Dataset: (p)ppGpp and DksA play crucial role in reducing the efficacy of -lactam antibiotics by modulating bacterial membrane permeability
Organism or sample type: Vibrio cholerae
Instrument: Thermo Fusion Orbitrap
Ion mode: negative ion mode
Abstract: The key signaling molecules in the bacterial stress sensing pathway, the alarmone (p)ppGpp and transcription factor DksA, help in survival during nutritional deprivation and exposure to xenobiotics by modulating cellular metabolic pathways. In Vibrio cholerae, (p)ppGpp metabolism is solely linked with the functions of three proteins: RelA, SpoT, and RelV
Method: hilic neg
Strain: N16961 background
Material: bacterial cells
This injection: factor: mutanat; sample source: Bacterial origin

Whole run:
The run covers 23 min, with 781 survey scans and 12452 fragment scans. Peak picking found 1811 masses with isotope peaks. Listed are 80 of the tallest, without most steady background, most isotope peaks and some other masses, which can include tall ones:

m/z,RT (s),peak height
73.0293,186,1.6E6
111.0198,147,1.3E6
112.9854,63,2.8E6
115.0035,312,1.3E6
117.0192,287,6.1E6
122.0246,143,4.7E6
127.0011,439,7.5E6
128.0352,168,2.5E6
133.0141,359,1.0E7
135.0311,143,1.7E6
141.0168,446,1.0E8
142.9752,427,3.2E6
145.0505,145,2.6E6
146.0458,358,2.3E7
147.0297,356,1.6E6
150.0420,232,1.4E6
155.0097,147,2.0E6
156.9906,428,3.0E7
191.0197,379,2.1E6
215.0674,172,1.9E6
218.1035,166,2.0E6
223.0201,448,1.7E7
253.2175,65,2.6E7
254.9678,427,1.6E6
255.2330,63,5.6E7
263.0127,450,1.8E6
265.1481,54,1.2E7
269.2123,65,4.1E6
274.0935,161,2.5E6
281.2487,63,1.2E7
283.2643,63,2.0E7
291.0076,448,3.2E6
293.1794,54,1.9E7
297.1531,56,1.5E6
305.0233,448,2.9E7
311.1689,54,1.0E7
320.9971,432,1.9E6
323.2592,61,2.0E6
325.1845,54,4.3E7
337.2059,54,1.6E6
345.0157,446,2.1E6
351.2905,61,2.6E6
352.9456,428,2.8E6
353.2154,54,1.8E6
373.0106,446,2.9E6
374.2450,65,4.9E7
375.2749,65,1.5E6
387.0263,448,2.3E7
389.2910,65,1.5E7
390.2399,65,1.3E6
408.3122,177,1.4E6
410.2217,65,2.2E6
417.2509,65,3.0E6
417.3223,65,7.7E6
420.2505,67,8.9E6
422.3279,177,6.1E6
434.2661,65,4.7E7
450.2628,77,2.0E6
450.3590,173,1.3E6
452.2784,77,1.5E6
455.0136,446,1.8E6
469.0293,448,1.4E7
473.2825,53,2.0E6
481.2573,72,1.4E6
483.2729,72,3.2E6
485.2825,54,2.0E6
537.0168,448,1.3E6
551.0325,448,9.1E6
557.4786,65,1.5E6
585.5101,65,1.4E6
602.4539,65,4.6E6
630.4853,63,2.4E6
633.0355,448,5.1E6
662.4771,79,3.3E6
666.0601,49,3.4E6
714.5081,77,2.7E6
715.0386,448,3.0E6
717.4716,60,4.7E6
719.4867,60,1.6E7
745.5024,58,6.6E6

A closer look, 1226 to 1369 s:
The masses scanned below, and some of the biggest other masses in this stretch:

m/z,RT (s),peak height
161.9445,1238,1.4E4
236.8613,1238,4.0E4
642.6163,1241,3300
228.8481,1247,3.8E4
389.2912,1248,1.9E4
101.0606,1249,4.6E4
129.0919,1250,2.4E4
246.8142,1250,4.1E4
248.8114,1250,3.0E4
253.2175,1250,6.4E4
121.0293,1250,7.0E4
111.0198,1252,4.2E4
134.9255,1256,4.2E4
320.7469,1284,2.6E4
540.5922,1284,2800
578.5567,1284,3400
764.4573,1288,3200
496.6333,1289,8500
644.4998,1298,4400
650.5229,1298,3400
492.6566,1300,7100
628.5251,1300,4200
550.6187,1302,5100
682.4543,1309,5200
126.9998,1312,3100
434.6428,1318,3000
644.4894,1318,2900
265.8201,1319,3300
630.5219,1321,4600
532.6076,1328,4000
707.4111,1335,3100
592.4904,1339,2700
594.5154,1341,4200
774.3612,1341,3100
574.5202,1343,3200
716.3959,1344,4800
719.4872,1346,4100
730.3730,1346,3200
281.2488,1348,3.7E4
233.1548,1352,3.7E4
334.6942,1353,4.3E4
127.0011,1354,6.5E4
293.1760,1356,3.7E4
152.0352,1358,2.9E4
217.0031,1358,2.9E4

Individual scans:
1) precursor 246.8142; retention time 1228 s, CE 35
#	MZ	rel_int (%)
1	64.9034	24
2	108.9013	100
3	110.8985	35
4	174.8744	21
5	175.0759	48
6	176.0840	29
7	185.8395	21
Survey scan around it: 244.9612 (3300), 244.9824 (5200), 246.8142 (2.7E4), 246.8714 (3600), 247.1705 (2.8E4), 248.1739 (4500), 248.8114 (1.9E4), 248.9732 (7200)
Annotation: Reads as inorganic or metal-containing ion. This scan alone may not settle the call. (p = 0.78) The spectrum may be mixed.

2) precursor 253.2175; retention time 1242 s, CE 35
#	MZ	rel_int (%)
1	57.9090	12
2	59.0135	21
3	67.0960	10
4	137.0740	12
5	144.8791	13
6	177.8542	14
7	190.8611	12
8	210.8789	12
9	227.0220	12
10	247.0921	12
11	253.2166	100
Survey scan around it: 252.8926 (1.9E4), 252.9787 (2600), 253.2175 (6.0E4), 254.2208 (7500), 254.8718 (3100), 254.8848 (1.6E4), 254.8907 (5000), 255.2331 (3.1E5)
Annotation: Best ion formula, uncertain: C16H29O2-.

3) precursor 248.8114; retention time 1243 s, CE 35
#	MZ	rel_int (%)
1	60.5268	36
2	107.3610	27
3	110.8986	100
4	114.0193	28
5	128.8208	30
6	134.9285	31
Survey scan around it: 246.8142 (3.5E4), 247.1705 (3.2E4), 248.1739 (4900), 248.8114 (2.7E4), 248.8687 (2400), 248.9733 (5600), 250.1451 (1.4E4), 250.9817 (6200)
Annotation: Reads as inorganic or metal-containing ion. This scan alone may not settle the call. (p = 0.78)

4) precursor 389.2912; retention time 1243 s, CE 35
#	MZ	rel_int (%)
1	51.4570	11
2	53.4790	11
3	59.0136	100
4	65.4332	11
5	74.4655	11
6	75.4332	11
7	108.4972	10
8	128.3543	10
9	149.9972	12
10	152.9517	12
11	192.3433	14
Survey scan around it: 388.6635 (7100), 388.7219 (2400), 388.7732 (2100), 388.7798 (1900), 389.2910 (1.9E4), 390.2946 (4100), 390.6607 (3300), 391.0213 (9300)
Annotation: Composition C21H41O6-; not identified further.

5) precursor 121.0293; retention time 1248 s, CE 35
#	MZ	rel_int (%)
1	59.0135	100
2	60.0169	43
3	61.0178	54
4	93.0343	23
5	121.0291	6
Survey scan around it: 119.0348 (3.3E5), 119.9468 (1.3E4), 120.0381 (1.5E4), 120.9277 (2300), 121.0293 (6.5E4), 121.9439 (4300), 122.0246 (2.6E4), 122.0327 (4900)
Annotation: Likely formula C7H6O2 ([M-H]-, ion C7H5O2-).

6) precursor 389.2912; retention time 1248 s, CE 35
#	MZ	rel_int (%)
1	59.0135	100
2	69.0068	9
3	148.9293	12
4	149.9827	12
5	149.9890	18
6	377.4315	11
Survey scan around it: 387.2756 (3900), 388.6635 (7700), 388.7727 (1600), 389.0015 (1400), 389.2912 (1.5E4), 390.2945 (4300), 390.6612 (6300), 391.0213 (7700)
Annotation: Best ion formula, uncertain: C21H41O6-. (p = 0.57).
Annotated peaks: 59.0135 C2H3O2-

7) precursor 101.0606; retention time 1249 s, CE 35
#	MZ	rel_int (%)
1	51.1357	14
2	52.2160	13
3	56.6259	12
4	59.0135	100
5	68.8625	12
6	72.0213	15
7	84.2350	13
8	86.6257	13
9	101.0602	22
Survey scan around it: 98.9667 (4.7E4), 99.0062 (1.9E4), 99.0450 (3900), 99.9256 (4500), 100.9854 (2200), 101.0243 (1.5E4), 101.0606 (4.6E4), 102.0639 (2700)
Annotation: Likely formula C5H10O2 ([M-H]-, ion C5H9O2-). This scan alone may not settle the call. (p = 0.87).
Annotated peaks: 101.0602 C5H9O2- precursor | 59.0135 C2H3O2-

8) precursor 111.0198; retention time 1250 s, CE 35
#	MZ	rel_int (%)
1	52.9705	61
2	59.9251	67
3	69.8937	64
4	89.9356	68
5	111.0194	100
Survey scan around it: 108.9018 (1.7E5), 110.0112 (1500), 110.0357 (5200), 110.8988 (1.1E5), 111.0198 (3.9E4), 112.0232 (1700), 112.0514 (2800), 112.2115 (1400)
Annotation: Reads as inorganic or metal-containing ion. (p = 0.65) The spectrum may be mixed.

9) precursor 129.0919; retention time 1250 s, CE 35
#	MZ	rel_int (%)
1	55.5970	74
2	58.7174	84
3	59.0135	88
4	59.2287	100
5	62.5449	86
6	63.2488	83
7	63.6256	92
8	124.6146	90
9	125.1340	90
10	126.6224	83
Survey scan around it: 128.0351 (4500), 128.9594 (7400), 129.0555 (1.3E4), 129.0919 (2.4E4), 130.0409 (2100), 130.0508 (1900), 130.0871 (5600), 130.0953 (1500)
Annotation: Best ion formula, uncertain: C7H13O2-. This scan alone may not settle the call. Some main peaks are unassigned, so the spectrum may be mixed.

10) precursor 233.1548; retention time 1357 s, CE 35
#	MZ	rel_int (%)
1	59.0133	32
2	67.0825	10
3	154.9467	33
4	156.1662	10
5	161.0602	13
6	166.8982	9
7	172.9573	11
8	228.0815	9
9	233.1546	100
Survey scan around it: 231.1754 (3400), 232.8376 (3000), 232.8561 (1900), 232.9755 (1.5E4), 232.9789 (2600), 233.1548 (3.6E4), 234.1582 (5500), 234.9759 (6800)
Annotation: Best ion formula, uncertain: C15H21O2-.

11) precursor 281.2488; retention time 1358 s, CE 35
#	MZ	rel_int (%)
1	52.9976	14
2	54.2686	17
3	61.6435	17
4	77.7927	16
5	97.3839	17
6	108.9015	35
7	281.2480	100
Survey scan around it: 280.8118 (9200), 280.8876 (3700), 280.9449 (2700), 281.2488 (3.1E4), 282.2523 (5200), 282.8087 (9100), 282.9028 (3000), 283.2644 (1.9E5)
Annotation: Best ion formula, uncertain: C18H33O2-. This scan alone may not settle the call. Some main peaks are unassigned, so the spectrum may be mixed.

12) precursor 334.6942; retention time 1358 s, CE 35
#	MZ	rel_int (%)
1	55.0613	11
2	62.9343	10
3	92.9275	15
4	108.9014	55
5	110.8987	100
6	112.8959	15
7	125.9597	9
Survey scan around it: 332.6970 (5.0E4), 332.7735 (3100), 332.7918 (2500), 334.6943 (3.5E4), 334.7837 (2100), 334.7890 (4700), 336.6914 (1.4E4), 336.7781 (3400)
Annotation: Reads as inorganic or metal-containing ion. (p = 0.80)

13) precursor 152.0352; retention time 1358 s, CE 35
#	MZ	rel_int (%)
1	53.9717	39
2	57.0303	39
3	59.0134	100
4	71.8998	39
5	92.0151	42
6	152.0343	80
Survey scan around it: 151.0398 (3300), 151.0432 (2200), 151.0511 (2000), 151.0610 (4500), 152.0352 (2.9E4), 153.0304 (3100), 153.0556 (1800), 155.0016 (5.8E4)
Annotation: Best ion formula, uncertain: C7H6NO3-.

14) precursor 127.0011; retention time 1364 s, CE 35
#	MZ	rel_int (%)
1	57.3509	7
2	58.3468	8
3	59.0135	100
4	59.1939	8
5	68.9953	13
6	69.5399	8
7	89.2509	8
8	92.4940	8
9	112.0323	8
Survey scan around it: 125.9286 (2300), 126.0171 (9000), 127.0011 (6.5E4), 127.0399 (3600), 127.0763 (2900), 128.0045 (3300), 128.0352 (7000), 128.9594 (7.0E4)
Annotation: Best ion formula, uncertain: C3H2F3O2-. This scan alone may not settle the call. Some main peaks are unassigned, so the spectrum may be mixed.

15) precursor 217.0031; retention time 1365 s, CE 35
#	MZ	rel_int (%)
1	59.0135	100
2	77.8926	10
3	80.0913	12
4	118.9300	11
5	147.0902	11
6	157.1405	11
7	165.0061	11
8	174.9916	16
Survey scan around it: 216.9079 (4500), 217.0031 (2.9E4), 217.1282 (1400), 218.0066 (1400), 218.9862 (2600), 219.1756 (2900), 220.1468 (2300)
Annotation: Precursor loses C2H2O to 174.9916. Candidate ion formulas, none certain: C4H11O6P2-, score 0.12. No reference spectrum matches.

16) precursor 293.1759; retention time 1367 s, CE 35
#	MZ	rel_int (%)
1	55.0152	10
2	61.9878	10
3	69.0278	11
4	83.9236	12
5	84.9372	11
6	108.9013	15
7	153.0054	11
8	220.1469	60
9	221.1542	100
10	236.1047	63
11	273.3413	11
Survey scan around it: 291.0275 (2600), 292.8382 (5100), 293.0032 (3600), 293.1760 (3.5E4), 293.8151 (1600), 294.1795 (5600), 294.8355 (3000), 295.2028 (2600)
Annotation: Composition C17H25O4-; not identified further. This scan alone may not settle the call. (p = 0.98).
Annotated peaks: 236.1047 C13H16O4-• | 221.1542 C14H21O2- | 220.1469 C14H20O2-•

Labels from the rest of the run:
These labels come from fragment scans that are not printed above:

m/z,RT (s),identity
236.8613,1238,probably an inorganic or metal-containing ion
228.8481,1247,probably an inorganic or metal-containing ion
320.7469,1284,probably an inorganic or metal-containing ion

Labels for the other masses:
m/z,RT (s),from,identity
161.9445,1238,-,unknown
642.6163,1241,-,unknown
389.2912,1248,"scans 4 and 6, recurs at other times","probably C21H41O6- (perhaps background, or a peak's tail)"
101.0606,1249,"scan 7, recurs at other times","probably C5H10O2 [M-H]- (perhaps background, or a peak's tail)"
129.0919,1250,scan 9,tentatively C7H13O2- (the spectrum may be mixed)
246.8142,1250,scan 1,probably an inorganic or metal-containing ion
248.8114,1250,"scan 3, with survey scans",probably an isotope peak of 246.8142
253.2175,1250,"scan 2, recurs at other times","tentatively C16H29O2- (perhaps background, or a peak's tail)"
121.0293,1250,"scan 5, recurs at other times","probably C7H6O2 [M-H]- (perhaps background, or a peak's tail)"
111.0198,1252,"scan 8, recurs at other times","probably an inorganic or metal-containing ion (perhaps background, or a peak's tail)"
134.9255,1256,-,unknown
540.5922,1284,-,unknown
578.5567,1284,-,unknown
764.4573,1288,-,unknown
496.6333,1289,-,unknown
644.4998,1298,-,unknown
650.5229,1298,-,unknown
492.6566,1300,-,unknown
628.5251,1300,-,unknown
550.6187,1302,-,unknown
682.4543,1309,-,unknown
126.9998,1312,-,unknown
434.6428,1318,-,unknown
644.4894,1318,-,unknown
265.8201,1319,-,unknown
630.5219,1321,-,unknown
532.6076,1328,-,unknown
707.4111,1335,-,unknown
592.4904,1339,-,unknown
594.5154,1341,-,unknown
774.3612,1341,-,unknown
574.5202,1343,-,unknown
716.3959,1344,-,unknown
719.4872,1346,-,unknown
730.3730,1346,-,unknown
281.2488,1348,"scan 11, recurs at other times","tentatively C18H33O2- (the spectrum may be mixed) (perhaps background, or a peak's tail)"
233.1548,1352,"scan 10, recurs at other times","tentatively C15H21O2- (perhaps background, or a peak's tail)"
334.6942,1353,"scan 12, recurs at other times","probably an inorganic or metal-containing ion (perhaps background, or a peak's tail)"
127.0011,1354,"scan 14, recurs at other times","tentatively C3H2F3O2- (the spectrum may be mixed) (perhaps background, or a peak's tail)"
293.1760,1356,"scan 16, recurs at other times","probably C17H25O4- (perhaps background, or a peak's tail)"
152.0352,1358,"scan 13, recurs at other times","tentatively C7H6NO3- (perhaps background, or a peak's tail)"
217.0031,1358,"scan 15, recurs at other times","unknown (perhaps background, or a peak's tail)"